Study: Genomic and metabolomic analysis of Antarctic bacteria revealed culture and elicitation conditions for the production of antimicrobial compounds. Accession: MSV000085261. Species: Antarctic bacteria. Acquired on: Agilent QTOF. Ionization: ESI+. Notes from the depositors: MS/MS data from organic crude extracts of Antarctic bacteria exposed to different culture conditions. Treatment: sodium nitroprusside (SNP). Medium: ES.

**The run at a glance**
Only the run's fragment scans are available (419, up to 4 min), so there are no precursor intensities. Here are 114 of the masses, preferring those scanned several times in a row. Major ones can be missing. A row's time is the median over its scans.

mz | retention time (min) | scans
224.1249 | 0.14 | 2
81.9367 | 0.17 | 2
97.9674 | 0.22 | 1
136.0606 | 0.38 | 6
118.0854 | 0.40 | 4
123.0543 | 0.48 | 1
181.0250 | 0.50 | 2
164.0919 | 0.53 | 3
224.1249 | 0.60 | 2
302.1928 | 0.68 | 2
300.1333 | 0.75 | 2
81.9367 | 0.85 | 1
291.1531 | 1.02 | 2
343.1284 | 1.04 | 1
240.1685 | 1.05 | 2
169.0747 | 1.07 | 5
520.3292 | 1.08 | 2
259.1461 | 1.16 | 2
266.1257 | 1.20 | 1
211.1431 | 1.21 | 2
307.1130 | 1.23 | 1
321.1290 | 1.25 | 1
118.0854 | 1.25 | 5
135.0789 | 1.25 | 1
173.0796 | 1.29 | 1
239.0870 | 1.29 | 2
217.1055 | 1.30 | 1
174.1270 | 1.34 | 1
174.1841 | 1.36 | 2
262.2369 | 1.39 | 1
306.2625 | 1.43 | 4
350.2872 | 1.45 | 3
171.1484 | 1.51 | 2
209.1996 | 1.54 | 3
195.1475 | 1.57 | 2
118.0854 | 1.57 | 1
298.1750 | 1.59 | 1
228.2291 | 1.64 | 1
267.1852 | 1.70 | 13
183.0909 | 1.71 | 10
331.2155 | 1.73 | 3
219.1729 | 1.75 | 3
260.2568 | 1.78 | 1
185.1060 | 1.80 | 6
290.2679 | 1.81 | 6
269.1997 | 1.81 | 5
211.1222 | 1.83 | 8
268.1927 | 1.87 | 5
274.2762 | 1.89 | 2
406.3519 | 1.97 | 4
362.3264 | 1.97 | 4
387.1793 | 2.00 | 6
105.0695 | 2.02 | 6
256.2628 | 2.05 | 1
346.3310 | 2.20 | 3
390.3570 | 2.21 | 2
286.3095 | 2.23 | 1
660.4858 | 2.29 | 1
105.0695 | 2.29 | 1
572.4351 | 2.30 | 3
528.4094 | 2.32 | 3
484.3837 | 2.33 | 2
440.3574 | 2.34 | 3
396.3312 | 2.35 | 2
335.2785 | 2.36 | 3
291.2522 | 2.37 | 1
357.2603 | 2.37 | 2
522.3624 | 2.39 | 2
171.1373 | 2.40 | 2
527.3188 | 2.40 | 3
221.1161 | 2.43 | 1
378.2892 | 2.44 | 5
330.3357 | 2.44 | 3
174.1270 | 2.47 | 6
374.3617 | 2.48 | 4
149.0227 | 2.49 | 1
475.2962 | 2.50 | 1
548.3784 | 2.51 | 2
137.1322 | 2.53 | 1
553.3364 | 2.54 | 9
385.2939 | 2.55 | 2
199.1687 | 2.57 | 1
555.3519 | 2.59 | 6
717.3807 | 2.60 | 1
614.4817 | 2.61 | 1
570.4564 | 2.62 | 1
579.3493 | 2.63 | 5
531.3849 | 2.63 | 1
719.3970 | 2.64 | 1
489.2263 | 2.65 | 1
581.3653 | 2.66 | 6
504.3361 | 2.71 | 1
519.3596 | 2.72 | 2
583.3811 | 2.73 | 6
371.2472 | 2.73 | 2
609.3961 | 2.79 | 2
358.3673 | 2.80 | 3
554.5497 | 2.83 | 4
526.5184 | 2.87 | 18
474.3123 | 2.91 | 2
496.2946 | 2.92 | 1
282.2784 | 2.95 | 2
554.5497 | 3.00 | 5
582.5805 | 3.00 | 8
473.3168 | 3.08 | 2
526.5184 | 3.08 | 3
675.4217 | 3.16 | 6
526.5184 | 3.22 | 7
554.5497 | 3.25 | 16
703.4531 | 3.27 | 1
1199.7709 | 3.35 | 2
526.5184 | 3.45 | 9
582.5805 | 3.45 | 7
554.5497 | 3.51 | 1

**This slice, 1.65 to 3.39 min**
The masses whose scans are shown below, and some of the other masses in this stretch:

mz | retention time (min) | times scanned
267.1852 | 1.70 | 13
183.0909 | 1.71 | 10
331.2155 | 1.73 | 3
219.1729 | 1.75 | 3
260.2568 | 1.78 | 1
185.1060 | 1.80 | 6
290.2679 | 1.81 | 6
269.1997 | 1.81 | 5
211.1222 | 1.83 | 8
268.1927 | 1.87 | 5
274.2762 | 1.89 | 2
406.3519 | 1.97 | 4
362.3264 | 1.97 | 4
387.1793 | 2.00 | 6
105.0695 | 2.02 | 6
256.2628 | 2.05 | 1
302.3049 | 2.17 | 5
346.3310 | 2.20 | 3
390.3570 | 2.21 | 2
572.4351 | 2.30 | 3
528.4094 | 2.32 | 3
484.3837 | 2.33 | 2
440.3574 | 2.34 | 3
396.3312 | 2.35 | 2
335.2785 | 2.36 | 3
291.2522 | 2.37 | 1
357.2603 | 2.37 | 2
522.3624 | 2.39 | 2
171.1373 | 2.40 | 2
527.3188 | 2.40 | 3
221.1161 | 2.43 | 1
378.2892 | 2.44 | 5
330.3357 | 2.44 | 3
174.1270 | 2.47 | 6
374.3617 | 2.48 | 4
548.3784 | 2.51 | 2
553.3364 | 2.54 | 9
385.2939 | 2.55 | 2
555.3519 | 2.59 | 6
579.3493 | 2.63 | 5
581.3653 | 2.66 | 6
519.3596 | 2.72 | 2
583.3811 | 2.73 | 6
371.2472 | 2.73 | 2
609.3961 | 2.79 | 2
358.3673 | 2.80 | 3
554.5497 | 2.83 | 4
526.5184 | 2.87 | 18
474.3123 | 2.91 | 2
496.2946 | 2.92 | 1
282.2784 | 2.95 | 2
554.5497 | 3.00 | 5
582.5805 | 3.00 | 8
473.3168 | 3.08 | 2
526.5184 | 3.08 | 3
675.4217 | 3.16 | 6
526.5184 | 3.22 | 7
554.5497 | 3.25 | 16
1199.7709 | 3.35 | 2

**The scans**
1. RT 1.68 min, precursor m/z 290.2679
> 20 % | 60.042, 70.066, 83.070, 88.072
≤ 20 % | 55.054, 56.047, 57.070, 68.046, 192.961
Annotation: Likely formula C16H35NO3 ([M+H]+, ion C16H36NO3+). Confidence 0.94.
Peak assignments:
- 55.054 = C4H7+
- 57.070 = C4H9+
- 70.066 = C4H8N+
Structure candidates for C16H35NO3 [M+H]+, most likely first:
- 20% 2-[decyl-[2-(2-hydroxyethoxy)ethyl]amino]ethanol, CCCCCCCCCCN(CCO)CCOCCO
- 4% 12-[bis(2-hydroxyethyl)amino]dodecan-1-ol, OCCCCCCCCCCCCN(CCO)CCO
- 3% 1-[bis(2-hydroxyethyl)amino]dodecan-2-ol, CCCCCCCCCCC(O)CN(CCO)CCO
- 73% none of these

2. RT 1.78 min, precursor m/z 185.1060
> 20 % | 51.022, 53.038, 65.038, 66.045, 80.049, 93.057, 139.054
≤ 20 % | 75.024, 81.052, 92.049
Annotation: Likely formula C12H12N2 ([M+H]+, ion C12H13N2+). Confidence 0.98.
Peak assignments:
- 51.022 = C4H3+
- 53.038 = C4H5+
- 65.038 = C5H5+
- 80.049 = C5H6N+
- 92.049 = C6H6N+
- 139.054 = C11H7+

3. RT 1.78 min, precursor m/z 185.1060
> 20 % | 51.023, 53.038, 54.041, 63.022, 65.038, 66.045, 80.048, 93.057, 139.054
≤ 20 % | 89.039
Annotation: Likely formula C12H12N2 ([M+H]+, ion C12H13N2+). Confidence 0.98.
Peak assignments:
- 51.023 = C4H3+
- 53.038 = C4H5+
- 63.022 = C5H3+
- 65.038 = C5H5+
- 80.048 = C5H6N+
- 89.039 = C7H5+
- 139.054 = C11H7+

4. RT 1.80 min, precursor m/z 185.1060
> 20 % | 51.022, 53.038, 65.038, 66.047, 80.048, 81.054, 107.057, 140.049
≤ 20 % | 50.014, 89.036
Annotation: Likely formula C12H12N2 ([M+H]+, ion C12H13N2+). Confidence 0.97.
Peak assignments:
- 51.022 = C4H3+
- 53.038 = C4H5+
- 65.038 = C5H5+
- 80.048 = C5H6N+
- 140.049 = C10H6N+

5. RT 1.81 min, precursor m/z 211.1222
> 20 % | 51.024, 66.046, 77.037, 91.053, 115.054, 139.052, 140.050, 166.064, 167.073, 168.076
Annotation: Likely formula C14H14N2 ([M+H]+, ion C14H15N2+). Confidence 0.88.
Peak assignments:
- 51.024 = C4H3+
- 77.037 = C6H5+
- 91.053 = C7H7+
- 115.054 = C9H7+
- 140.050 = C10H6N+
- 166.064 = C12H8N+
Structure candidates for C14H14N2 [M+H]+, most likely first:
- 7% N,N-diphenylaziridin-1-amine, c1ccc(N(c2ccccc2)N2CC2)cc1
- 5% 2-ethenyl-1,1-diphenylhydrazine, C=CNN(c1ccccc1)c1ccccc1
- 88% none of these

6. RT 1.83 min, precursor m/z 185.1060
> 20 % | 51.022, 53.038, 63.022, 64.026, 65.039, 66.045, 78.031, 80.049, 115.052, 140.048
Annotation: Likely formula C12H12N2 ([M+H]+, ion C12H13N2+). Confidence 0.95.
Peak assignments:
- 51.022 = C4H3+
- 53.038 = C4H5+
- 63.022 = C5H3+
- 65.039 = C5H5+
- 80.049 = C5H6N+
- 140.048 = C10H6N+

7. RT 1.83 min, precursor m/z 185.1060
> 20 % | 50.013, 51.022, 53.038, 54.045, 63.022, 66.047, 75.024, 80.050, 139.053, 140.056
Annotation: Likely formula C12H12N2 ([M+H]+, ion C12H13N2+). Confidence 0.95.
Peak assignments:
- 51.022 = C4H3+
- 53.038 = C4H5+
- 63.022 = C5H3+
- 80.050 = C5H6N+
- 139.053 = C11H7+

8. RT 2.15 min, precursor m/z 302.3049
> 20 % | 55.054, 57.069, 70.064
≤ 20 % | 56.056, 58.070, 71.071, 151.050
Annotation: The ion is C18H40NO2+. Confidence 1.00. Class: Organonitrogen compounds.
Peak assignments:
- 55.054 = C4H7+
- 57.069 = C4H9+
- 70.064 = C4H8N+
Structure candidates for C18H39NO2 [M+H]+, most likely first:
- 12% 2,2'-(Tetradecylimino)diethanol, CCCCCCCCCCCCCCN(CCO)CCO
- 88% none of these

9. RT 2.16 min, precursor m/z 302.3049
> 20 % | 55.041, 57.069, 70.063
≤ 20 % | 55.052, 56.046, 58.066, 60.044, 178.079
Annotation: Likely formula C18H39NO2 ([M+H]+, ion C18H40NO2+). Confidence 0.93. Class: Organonitrogen compounds.
Peak assignments:
- 57.069 = C4H9+
- 58.066 = C3H8N+
- 60.044 = C2H6NO+
- 70.063 = C4H8N+
Structure candidates for C18H39NO2 [M+H]+, most likely first:
- 10% 2,2'-(Tetradecylimino)diethanol, CCCCCCCCCCCCCCN(CCO)CCO
- 90% none of these

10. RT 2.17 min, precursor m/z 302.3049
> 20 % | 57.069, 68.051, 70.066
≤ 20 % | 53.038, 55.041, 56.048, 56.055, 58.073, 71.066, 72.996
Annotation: Likely formula C18H39NO2 ([M+H]+, ion C18H40NO2+). Confidence 0.91. Class: Organonitrogen compounds.
Peak assignments:
- 53.038 = C4H5+
- 56.048 = C3H6N+
- 57.069 = C4H9+
- 68.051 = C4H6N+
- 70.066 = C4H8N+
Structure candidates for C18H39NO2 [M+H]+, most likely first:
- 10% 2,2'-(Tetradecylimino)diethanol, CCCCCCCCCCCCCCN(CCO)CCO
- 90% none of these

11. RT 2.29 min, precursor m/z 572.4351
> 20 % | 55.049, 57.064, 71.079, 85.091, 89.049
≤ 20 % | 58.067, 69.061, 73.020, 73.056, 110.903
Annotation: The ion is C28H62NO10+. A better scan would help confirm this. Some main peaks are unassigned, so the spectrum may be mixed.

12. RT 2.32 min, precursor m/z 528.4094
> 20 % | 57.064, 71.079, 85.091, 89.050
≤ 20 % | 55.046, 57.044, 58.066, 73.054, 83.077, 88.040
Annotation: Best ion formula, uncertain: C26H58NO9+. A better scan would help confirm this. Some main peaks are unassigned, so the spectrum may be mixed.

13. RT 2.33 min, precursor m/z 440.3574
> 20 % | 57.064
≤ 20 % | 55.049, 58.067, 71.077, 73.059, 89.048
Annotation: Best ion formula, uncertain: C22H50NO7+. A better scan would help confirm this. Some main peaks are unassigned, so the spectrum may be mixed.

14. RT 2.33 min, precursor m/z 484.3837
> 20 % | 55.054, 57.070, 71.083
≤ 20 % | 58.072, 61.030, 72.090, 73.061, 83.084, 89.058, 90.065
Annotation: Likely formula C24H50O8 ([M+NH4]+, ion C24H54NO8+). Confidence 0.89. Class: Organooxygen compounds. A better scan would help confirm this.
Peak assignments:
- 55.054 = C4H7+
- 57.070 = C4H9+
- 61.030 = C2H5O2+
- 83.084 = C6H11+
- 89.058 = C4H9O2+
Structure candidates for C24H50O8 [M+NH4]+, most likely first:
- 39% CCCCCCCCCCOCCOCCOCCOCCOCCOCCOCCO
- 61% none of these

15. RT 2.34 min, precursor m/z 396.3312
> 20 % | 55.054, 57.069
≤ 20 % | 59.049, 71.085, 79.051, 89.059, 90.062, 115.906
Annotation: Best ion formula, uncertain: C20H46NO6+. Confidence 0.68.
Peak assignments:
- 55.054 = C4H7+
- 57.069 = C4H9+
- 59.049 = C3H7O+
- 71.085 = C5H11+
- 89.059 = C4H9O2+
Structure candidates for C20H42O6 [M+NH4]+, most likely first:
- 16% 2-[2-[2-[2-(2-decoxyethoxy)ethoxy]ethoxy]ethoxy]ethanol, CCCCCCCCCCOCCOCCOCCOCCOCCO
- 6% CCCCC(CC)CCCOCCOCCOCCOCCOCCO
- 4% CCCCCCC(C)CCOCCOCCOCCOCCOCCO
- 74% none of these

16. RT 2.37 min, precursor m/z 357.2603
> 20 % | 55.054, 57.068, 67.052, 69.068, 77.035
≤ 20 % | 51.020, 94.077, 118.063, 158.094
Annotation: Likely formula C20H36O5 ([M+H]+, ion C20H37O5+). Confidence 0.90.
Peak assignments:
- 55.054 = C4H7+
- 57.068 = C4H9+

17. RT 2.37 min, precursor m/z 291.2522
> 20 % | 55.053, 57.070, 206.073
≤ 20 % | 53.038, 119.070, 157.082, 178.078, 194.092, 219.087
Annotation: Best ion formula, uncertain: C16H35O4+. Confidence 0.72.
Peak assignments:
- 53.038 = C4H5+
- 55.053 = C4H7+
- 57.070 = C4H9+
- 119.070 = C5H11O3+

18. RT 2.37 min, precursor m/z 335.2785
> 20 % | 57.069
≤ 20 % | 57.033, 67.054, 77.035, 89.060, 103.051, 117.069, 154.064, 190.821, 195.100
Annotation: Likely formula C18H38O5 ([M+H]+, ion C18H39O5+). Confidence 0.73.
Peak assignments:
- 57.033 = C3H5O+
- 57.069 = C4H9+
- 67.054 = C5H7+
- 117.069 = C9H9+

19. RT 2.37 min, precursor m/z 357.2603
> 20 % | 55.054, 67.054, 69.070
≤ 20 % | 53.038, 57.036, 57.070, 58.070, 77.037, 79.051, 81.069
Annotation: Elutes with scan 18, and the two masses fit one molecule, C18H38O5, as [M+H]+ there and [M+Na]+ here. Going by this scan only: Likely formula C20H36O5 ([M+H]+, ion C20H37O5+). Confidence 0.92.
Peak assignments:
- 53.038 = C4H5+
- 55.054 = C4H7+
- 57.070 = C4H9+
- 67.054 = C5H7+
- 69.070 = C5H9+
- 77.037 = C6H5+
- 81.069 = C6H9+

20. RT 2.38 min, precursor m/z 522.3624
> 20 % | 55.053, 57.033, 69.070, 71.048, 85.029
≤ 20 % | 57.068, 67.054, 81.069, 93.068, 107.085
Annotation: Likely formula C26H48O9 ([M+NH4]+, ion C26H52NO9+). Confidence 0.99. Class: Fatty Acyls.
Peak assignments:
- 55.053 = C4H7+
- 57.033 = C3H5O+
- 57.068 = C4H9+
- 67.054 = C5H7+
- 69.070 = C5H9+
- 71.048 = C4H7O+
- 81.069 = C6H9+
- 85.029 = C4H5O2+
- 93.068 = C7H9+
- 107.085 = C8H11+

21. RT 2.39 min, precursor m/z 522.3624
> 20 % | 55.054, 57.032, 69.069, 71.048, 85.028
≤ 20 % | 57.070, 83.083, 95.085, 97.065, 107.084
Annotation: Likely formula C26H48O9 ([M+NH4]+, ion C26H52NO9+). Confidence 0.99. Class: Fatty Acyls.
Peak assignments:
- 55.054 = C4H7+
- 57.032 = C3H5O+
- 57.070 = C4H9+
- 69.069 = C5H9+
- 71.048 = C4H7O+
- 85.028 = C4H5O2+
- 95.085 = C7H11+
- 97.065 = C6H9O+
- 107.084 = C8H11+

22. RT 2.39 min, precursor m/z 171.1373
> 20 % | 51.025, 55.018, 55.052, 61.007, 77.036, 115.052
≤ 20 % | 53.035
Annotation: Best ion formula, uncertain: C10H19O2+. Some main peaks are unassigned, so the spectrum may be mixed.

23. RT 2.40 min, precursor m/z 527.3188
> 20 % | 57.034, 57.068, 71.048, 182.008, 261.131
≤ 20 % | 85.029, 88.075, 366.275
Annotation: Comes out with scan 20, and together they fit one molecule, C26H48O9, as [M+NH4]+ there and [M+Na]+ here. That would make the ion C26H48NaO9+.
Peak assignments:
- 57.034 = C3H5O+
- 57.068 = C4H9+
- 71.048 = C4H7O+
- 85.029 = C4H5O2+

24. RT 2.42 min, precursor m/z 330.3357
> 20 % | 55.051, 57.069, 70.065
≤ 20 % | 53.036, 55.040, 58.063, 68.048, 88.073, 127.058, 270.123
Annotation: The ion is C20H44NO2+. Confidence 0.97.
Peak assignments:
- 57.069 = C4H9+

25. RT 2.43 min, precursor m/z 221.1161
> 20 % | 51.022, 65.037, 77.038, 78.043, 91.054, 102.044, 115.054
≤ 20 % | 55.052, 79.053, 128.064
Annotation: Likely formula C13H16O3 ([M+H]+, ion C13H17O3+). Confidence 0.92.
Peak assignments:
- 51.022 = C4H3+
- 65.037 = C5H5+
- 77.038 = C6H5+
- 79.053 = C6H7+
- 91.054 = C7H7+
- 115.054 = C9H7+

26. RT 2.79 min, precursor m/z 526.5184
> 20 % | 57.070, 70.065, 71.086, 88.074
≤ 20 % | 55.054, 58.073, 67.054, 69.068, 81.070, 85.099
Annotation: The ion is C33H68NO3+. Confidence 0.96.
Peak assignments:
- 55.054 = C4H7+
- 57.070 = C4H9+
- 67.054 = C5H7+
- 69.068 = C5H9+
- 71.086 = C5H11+
- 81.070 = C6H9+

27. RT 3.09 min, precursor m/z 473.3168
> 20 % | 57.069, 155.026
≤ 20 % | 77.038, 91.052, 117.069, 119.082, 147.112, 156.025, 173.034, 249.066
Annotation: The ion is C29H46O3P+. Confidence 0.98. Class: Benzene and substituted derivatives.
Peak assignments:
- 57.069 = C4H9+
- 77.038 = C6H5+
- 117.069 = C9H9+
- 173.034 = C7H10O3P+
- 249.066 = C13H14O3P+

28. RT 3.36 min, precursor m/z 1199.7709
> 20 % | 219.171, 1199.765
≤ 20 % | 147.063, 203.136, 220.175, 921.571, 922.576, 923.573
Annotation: Best structure, with high confidence: Antioxidant 1010, CC(C)(C)c1cc(CCC(=O)OCC(COC(=O)CCc2cc(C(C)(C)C)c(O)c(C(C)(C)C)c2)(COC(=O)CCc2cc(C(C)(C)C)c(O)c(C(C)(C)C)c2)COC(=O)CCc2cc(C(C)(C)C)c(O)c(C(C)(C)C)c2)cc(C(C)(C)C)c1O (C73H108O12, [M+Na]+). Confidence 0.92.
Peak assignments:
- 147.063 = C6H11O4+
- 1199.765 = C73H108NaO12+ precursor
Structure candidates for C73H108O12 [M+Na]+, most likely first:
- 92% Antioxidant 1010, CC(C)(C)c1cc(CCC(=O)OCC(COC(=O)CCc2cc(C(C)(C)C)c(O)c(C(C)(C)C)c2)(COC(=O)CCc2cc(C(C)(C)C)c(O)c(C(C)(C)C)c2)COC(=O)CCc2cc(C(C)(C)C)c(O)c(C(C)(C)C)c2)cc(C(C)(C)C)c1O
- 8% none of these

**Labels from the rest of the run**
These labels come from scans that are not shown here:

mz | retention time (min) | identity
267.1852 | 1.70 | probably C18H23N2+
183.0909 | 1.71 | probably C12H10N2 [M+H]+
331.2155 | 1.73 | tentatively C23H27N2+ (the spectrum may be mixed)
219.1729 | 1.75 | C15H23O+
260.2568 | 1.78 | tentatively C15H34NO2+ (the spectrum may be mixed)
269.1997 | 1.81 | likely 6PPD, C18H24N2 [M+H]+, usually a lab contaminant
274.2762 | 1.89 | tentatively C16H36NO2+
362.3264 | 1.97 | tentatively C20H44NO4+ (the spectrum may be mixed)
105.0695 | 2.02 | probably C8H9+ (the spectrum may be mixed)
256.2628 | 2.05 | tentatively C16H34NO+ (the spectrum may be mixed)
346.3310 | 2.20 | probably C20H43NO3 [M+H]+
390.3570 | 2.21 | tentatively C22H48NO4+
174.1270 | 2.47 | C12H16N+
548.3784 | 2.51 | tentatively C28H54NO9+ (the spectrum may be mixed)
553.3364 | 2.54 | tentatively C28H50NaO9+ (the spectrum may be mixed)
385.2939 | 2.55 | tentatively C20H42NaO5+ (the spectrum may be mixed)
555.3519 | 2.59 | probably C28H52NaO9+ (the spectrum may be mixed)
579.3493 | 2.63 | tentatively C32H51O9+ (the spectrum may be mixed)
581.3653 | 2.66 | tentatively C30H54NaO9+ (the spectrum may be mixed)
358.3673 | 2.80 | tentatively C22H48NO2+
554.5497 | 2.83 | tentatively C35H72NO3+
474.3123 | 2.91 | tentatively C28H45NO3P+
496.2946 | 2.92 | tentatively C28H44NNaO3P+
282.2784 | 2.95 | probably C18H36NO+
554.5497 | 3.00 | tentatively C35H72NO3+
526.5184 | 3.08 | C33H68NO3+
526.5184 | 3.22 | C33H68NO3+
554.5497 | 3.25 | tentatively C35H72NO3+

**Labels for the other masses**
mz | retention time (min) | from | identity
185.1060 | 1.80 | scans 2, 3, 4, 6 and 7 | probably C12H12N2 [M+H]+
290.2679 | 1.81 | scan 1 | probably C16H35NO3 [M+H]+
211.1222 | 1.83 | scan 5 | probably C14H14N2 [M+H]+
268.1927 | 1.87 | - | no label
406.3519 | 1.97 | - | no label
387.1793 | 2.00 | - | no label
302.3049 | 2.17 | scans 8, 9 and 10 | probably C18H39NO2 [M+H]+
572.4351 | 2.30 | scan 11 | probably C28H62NO10+ (the spectrum may be mixed), in a PEG-type series, so probably a contaminant
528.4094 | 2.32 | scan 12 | tentatively C26H58NO9+ (the spectrum may be mixed), in a PEG-type series, so probably a contaminant
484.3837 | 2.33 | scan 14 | probably C24H50O8 [M+NH4]+, in a PEG-type series, so probably a contaminant
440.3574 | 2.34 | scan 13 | tentatively C22H50NO7+ (the spectrum may be mixed), in a PEG-type series, so probably a contaminant
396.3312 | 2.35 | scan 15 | tentatively C20H46NO6+, in a PEG-type series, so probably a contaminant
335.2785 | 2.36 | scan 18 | probably C18H38O5 [M+H]+
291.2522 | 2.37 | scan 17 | tentatively C16H35O4+
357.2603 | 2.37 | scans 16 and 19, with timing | probably C20H36O5 [M+H]+, though it may just be [M+Na]+ of the molecule that gives 335.2785 (C18H38O5)
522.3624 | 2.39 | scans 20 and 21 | probably C26H48O9 [M+NH4]+
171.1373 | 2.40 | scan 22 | tentatively C10H19O2+ (the spectrum may be mixed)
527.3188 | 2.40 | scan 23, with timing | probably [M+Na]+ of the molecule that gives 522.3624 (C26H48O9)
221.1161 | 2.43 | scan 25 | probably C13H16O3 [M+H]+
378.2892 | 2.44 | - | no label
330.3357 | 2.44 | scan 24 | C20H44NO2+
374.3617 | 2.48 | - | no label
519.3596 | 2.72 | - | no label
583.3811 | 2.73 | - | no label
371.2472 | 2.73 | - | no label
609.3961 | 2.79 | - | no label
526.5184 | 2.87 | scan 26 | C33H68NO3+
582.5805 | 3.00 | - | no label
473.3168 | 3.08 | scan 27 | C29H46O3P+
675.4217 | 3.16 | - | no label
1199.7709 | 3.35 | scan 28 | Antioxidant 1010, C73H108O12 [M+Na]+, usually a lab contaminant

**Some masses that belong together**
- At 2.39 min, 2 masses probably come from one molecule, C26H48O9: 522.3624 [M+NH4]+ and 527.3188 [M+Na]+.